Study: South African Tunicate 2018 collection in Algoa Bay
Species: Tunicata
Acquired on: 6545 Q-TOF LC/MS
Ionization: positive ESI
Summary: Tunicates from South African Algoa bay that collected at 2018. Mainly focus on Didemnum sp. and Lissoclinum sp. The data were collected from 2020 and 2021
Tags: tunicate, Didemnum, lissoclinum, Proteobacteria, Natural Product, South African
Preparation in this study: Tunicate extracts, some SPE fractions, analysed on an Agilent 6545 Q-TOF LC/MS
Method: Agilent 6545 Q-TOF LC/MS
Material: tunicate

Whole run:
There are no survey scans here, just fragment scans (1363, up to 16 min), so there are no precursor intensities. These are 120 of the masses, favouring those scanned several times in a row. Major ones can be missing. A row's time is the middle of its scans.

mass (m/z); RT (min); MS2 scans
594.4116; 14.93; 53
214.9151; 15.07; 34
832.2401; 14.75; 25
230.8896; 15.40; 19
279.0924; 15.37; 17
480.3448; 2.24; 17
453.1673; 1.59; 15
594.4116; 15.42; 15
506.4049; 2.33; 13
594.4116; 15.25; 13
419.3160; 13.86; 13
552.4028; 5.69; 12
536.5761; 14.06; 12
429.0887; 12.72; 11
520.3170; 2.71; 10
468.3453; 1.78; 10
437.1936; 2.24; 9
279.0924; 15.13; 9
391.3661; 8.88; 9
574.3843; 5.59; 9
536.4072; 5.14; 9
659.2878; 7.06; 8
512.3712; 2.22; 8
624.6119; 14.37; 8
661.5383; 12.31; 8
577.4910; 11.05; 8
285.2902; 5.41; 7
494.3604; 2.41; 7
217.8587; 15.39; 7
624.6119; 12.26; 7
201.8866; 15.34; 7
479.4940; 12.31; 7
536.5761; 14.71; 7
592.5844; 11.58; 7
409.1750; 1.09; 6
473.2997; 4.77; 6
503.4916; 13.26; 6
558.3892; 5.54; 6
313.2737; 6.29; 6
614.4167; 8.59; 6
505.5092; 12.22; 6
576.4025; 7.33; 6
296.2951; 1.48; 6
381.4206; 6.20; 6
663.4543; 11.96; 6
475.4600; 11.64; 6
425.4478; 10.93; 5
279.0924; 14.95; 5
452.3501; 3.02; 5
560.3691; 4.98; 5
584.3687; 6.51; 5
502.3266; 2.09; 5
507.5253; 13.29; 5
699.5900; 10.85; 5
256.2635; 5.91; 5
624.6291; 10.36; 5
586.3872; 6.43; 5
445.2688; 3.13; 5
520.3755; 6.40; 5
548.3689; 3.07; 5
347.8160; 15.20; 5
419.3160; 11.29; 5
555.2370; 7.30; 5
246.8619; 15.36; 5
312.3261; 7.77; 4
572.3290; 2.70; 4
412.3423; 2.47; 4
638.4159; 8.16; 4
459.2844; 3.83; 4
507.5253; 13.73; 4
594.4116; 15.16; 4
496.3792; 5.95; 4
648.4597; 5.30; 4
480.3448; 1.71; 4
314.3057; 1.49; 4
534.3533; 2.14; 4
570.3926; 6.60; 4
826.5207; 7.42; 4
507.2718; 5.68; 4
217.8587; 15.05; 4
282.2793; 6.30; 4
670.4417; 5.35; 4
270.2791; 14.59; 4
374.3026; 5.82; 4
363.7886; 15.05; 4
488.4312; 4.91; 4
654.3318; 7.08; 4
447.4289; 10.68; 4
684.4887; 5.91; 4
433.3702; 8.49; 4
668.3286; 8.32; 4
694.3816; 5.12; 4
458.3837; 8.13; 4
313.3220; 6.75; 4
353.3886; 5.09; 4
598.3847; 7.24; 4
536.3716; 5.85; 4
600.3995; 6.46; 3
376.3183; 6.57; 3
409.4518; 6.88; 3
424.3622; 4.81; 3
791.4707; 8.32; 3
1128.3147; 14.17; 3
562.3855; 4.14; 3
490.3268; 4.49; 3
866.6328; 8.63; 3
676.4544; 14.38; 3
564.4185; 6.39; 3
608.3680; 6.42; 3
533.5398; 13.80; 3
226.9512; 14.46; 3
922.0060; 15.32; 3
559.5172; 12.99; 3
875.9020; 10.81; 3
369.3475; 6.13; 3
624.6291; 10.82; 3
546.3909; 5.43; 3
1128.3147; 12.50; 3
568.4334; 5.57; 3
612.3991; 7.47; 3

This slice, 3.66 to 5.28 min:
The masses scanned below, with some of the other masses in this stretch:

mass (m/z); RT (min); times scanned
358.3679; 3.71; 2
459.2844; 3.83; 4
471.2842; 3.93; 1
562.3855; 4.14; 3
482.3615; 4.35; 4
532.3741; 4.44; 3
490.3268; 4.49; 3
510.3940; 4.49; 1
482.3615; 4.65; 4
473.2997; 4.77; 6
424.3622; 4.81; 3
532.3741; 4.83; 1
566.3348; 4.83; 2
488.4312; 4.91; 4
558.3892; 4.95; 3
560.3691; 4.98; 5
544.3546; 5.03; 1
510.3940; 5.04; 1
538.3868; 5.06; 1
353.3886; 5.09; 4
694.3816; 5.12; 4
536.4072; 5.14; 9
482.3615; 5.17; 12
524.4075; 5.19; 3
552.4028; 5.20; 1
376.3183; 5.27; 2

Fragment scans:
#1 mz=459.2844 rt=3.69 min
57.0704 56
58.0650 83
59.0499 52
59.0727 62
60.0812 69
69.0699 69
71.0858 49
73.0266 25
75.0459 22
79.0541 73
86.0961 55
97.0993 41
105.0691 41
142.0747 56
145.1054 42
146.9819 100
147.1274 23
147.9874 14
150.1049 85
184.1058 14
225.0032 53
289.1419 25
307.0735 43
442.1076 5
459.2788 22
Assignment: Fragments with one fitting formula: 105.0691 C8H9+, 86.0961 C5H12N+, 79.0541 C6H7+, 71.0858 C5H11+, 69.0699 C5H9+, 60.0812 C3H10N+, 59.0499 C3H7O+, 58.0650 C3H8N+, 57.0704 C4H9+. Often a marker: 86.0961 (leucine or isoleucine immonium); isomers are possible. Formula: undetermined. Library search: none.

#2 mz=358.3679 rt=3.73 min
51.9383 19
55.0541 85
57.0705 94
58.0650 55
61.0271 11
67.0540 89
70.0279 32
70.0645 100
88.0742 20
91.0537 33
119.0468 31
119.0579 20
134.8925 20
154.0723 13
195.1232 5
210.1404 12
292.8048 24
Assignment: Composition C22H48NO2+; not identified further. Class: Fatty Acyls.
Annotated peaks:
55.0541 C4H7+
57.0705 C4H9+
58.0650 C3H8N+
67.0540 C5H7+
70.0645 C4H8N+
Candidates for C22H47NO2 [M+H]+, with the chance of each:
Stearyldiethanolamine, CCCCCCCCCCCCCCCCCCN(CCO)CCO: 16%
other: 84%

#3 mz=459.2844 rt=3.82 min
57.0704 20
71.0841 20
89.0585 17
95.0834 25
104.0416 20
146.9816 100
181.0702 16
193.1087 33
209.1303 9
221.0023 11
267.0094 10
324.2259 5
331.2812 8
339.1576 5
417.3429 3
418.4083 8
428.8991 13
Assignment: Fragments with one fitting formula: 89.0585 C4H9O2+, 57.0704 C4H9+. Often a marker: 89.0585 (polyethylene glycol unit); isomers are possible. Formula: undetermined. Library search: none.

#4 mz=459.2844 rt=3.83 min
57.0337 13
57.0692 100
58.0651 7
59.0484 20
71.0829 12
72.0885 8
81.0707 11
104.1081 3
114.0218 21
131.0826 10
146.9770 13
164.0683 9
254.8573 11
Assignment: Fragments with one fitting formula: 59.0484 C3H7O+, 58.0651 C3H8N+, 57.0692 C4H9+, 57.0337 C3H5O+. Tentative formulas, best first: C26H39N2O5+ 0.12. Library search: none.

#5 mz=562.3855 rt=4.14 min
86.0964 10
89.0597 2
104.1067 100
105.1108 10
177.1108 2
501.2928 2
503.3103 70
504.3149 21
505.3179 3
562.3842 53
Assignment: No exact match. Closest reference: LPC O-18:0 ([M+Na]+ 532.3737), shifted by +30.0106 (+CH2O). (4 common, 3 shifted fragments) Formula C27H58NO7P, [M+Na]+.
Annotated peaks:
86.0964 C5H12N+
104.1067 C5H14NO+
503.3103 C24H49NaO7P+
562.3842 C27H58NNaO7P+ (precursor)

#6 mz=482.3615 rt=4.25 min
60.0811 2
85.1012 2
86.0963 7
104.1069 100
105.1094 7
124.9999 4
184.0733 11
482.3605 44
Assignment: C24H52NO6P, seen as [M+H]+: LPC O-16:0. The spectrum gives chain length, not branching or attachment site.
Annotated peaks:
60.0811 C3H10N+
86.0963 C5H12N+
104.1069 C5H14NO+
124.9999 C2H6O4P+
184.0733 C5H15NO4P+
482.3605 C24H53NO6P+ (precursor)

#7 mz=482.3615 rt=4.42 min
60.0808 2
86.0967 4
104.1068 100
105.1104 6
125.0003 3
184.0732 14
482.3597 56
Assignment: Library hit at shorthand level: LPC O-16:0 | C24H52NO6P | [M+H]+. Branching and the place of the chain on the backbone are not determined.
Annotated peaks:
60.0808 C3H10N+
86.0967 C5H12N+
104.1068 C5H14NO+
125.0003 C2H6O4P+
184.0732 C5H15NO4P+
482.3597 C24H53NO6P+ (precursor)

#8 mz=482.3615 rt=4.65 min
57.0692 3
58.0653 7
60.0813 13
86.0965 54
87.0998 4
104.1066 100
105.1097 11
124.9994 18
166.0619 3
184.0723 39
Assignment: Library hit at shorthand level: LPC O-16:0 | C24H52NO6P | [M+H]+. The spectrum gives chain length, not branching or attachment site. (ether lysophosphatidylcholine).
Annotated peaks:
57.0692 C4H9+
60.0813 C3H10N+
86.0965 C5H12N+
104.1066 C5H14NO+
124.9994 C2H6O4P+
184.0723 C5H15NO4P+

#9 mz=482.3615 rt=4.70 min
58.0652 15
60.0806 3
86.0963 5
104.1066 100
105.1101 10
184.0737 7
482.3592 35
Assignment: Lipid LPC O-16:0 (C24H52NO6P, [M+H]+), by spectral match. The spectrum gives chain length, not branching or attachment site.
Annotated peaks:
60.0806 C3H10N+
86.0963 C5H12N+
104.1066 C5H14NO+
184.0737 C5H15NO4P+
482.3592 C24H53NO6P+ (precursor)

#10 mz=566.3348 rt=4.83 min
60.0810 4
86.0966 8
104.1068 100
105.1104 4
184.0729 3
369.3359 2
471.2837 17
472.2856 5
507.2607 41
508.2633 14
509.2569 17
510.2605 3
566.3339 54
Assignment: Losses from the precursor: C3H9N to 507.2607. Fragments with one fitting formula: 104.1068 C5H14NO+, 86.0966 C5H12N+. Often a marker: 104.1068 (choline); isomers are possible. Formula: undetermined. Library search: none. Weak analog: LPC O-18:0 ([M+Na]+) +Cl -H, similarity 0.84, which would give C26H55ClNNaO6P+.

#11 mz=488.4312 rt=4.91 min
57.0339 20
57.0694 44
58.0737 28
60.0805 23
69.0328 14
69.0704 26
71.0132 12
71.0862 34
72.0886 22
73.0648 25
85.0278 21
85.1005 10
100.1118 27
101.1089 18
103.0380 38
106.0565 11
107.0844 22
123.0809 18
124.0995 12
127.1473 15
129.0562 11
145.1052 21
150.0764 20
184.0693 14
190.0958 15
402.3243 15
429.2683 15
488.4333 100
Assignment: Tentative formulas, best first: C28H58NO5+ 0.62. Under C28H58NO5+: assigned product ions: 150.0764 C5H12NO4+, 127.1473 C9H19+, 123.0809 C8H11O+, 107.0844 C8H11+, 103.0380 C4H7O3+, 85.1005 C6H13+, 85.0278 C4H5O2+, 73.0648 C4H9O+, 71.0862 C5H11+, 71.0132 C3H3O2+, 69.0704 C5H9+, 69.0328 C4H5O+, 57.0694 C4H9+, 57.0339 C3H5O+. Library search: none.

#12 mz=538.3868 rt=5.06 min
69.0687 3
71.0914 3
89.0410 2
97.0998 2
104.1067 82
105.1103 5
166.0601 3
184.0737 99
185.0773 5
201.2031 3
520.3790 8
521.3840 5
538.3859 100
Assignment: lysophosphatidylcholine; LPC 19:0; C27H56NO7P; [M+H]+.
Annotated peaks:
104.1067 C5H14NO+
184.0737 C5H15NO4P+
538.3859 C27H57NO7P+ (precursor)

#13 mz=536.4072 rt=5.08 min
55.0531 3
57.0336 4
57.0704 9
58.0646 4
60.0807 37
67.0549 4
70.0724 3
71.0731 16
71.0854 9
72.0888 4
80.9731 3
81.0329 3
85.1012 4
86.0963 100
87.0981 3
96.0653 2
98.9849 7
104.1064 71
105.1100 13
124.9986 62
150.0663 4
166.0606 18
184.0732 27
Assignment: C28H59NO6P+; most likely C28H58NO6P as [M+H]+. No structure assigned. Class: Glycerophospholipids.
Annotated peaks:
57.0336 C3H5O+
57.0704 C4H9+
58.0646 C3H8N+
60.0807 C3H10N+
67.0549 C5H7+
71.0854 C5H11+
86.0963 C5H12N+
98.9849 H4O4P+
104.1064 C5H14NO+
124.9986 C2H6O4P+
184.0732 C5H15NO4P+
Candidates for C28H58NO6P [M+H]+, with the chance of each:
CCCCCCCCCCCCCCCCCCOCC(CP(=O)([O-])OCC[N+](C)(C)C)OC(C)=O: 6%
CCCCCCCCCCCCC=CCCCCCOCC(COP(=O)([O-])OCC[N+](C)(C)C)OC: 5%
other: 89%

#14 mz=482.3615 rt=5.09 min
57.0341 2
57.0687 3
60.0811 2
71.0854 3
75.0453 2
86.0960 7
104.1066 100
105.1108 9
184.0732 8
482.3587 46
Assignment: [M+H]+ of LPC O-16:0, C24H52NO6P; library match, given at the level the spectrum supports. The spectrum gives chain length, not branching or attachment site. Belongs to ether lysophosphatidylcholine.
Annotated peaks:
57.0687 C4H9+
60.0811 C3H10N+
71.0854 C5H11+
86.0960 C5H12N+
104.1066 C5H14NO+
184.0732 C5H15NO4P+
482.3587 C24H53NO6P+ (precursor)

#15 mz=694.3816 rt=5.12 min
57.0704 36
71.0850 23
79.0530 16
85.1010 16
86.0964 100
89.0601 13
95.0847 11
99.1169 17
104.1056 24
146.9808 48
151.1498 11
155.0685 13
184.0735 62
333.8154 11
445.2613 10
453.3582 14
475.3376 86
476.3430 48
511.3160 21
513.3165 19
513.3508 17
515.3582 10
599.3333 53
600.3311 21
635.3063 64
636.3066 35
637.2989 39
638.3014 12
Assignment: Losses from the precursor: C3H9N to 635.3063. Fragments with one fitting formula: 99.1169 C7H15+, 95.0847 C7H11+, 89.0601 C4H9O2+, 86.0964 C5H12N+, 85.1010 C6H13+, 71.0850 C5H11+, 57.0704 C4H9+. Formula: undetermined. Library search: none.

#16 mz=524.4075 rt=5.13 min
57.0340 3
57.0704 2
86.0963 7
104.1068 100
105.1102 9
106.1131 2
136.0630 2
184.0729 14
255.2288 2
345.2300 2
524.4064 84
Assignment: Composition C27H59NO6P+; not identified further. Class: Glycerophospholipids.
Annotated peaks:
86.0963 C5H12N+
104.1068 C5H14NO+
184.0729 C5H15NO4P+
524.4064 C27H59NO6P+ (precursor)

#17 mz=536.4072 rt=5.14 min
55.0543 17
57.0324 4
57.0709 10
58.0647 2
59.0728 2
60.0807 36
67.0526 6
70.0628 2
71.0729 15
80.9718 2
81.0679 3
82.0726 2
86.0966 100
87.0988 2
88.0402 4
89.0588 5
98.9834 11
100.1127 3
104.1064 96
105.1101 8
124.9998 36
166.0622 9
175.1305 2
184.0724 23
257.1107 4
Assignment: C28H59NO6P+; most likely C28H58NO6P as [M+H]+. No structure assigned.
Annotated peaks:
55.0543 C4H7+
60.0807 C3H10N+
86.0966 C5H12N+
98.9834 H4O4P+
104.1064 C5H14NO+
124.9998 C2H6O4P+
166.0622 C5H13NO3P+
184.0724 C5H15NO4P+
Candidates for C28H58NO6P [M+H]+, with the chance of each:
CCCCCCCCCCCCCCCCCCOCC(CP(=O)([O-])OCC[N+](C)(C)C)OC(C)=O: 6%
CCCCCCCCCCCCC=CCCCCCOCC(COP(=O)([O-])OCC[N+](C)(C)C)OC: 5%
other: 89%

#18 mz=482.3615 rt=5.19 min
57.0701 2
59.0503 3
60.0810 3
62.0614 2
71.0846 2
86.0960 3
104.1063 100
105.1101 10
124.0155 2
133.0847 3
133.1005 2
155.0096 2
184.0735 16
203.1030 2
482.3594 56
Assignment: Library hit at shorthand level: LPC O-16:0 | C24H52NO6P | [M+H]+. Ambiguous: PC O-16:0 fits too.
Annotated peaks:
57.0701 C4H9+
60.0810 C3H10N+
71.0846 C5H11+
86.0960 C5H12N+
104.1063 C5H14NO+
184.0735 C5H15NO4P+
482.3594 C24H53NO6P+ (precursor)

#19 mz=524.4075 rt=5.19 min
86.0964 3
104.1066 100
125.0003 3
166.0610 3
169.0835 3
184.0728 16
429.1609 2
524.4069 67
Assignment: Composition C27H59NO6P+; not identified further. Class: Glycerophospholipids.
Annotated peaks:
104.1066 C5H14NO+
184.0728 C5H15NO4P+
524.4069 C27H59NO6P+ (precursor)

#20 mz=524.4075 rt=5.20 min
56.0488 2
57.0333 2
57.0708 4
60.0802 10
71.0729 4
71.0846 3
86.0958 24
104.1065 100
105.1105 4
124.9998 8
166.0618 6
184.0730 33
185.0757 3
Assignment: Composition C27H59NO6P+; not identified further. Class: Glycerophospholipids.
Annotated peaks:
60.0802 C3H10N+
86.0958 C5H12N+
104.1065 C5H14NO+
124.9998 C2H6O4P+
166.0618 C5H13NO3P+
184.0730 C5H15NO4P+

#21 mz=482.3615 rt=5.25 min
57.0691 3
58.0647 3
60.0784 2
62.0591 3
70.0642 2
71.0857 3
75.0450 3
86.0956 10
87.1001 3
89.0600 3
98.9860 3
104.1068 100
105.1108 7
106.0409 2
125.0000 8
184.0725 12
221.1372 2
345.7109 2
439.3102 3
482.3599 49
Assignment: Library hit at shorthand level: LPC O-16:0 | C24H52NO6P | [M+H]+. Belongs to ether lysophosphatidylcholine.
Annotated peaks:
57.0691 C4H9+
71.0857 C5H11+
86.0956 C5H12N+
104.1068 C5H14NO+
125.0000 C2H6O4P+
184.0725 C5H15NO4P+
482.3599 C24H53NO6P+ (precursor)

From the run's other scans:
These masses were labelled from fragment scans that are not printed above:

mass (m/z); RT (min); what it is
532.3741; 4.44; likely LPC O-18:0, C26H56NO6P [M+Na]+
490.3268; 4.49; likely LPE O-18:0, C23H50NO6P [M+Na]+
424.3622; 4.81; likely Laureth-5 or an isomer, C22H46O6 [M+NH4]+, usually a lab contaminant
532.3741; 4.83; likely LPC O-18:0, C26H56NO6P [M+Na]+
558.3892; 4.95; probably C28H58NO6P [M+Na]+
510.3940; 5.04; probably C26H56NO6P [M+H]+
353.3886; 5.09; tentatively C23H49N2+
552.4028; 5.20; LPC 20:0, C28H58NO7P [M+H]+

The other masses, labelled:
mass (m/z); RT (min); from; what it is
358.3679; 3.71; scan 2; C22H48NO2+
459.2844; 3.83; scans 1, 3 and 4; unlabelled
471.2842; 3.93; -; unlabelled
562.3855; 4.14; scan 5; probably C27H58NO7P [M+Na]+
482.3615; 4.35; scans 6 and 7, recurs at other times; putatively LPC O-16:0, C24H52NO6P [M+H]+ (perhaps background, or a peak's tail)
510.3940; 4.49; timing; probably [M+H]+ of the molecule that gives 532.3741 (likely LPC O-18:0)
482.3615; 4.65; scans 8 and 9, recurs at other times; putatively LPC O-16:0, C24H52NO6P [M+H]+ (perhaps background, or a peak's tail)
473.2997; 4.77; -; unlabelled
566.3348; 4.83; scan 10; unlabelled
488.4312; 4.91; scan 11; unlabelled
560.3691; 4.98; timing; probably [M+Na]+ of the molecule that gives 538.3868 (LPC 19:0)
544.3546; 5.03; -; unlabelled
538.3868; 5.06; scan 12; LPC 19:0, C27H56NO7P [M+H]+
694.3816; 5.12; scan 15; unlabelled
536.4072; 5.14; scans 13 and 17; probably C28H58NO6P [M+H]+
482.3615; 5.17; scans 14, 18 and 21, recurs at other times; putatively LPC O-16:0, C24H52NO6P [M+H]+ (perhaps background, or a peak's tail)
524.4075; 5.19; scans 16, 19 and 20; C27H59NO6P+
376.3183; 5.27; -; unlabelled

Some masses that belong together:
- At 4.44 min, 2 masses probably come from one molecule, likely LPC O-18:0 (C26H56NO6P): 532.3741 [M+Na]+ and 510.3940 [M+H]+.
- At 5.06 min, 2 masses probably come from one molecule, LPC 19:0 (C27H56NO7P): 538.3868 [M+H]+ and 560.3691 [M+Na]+.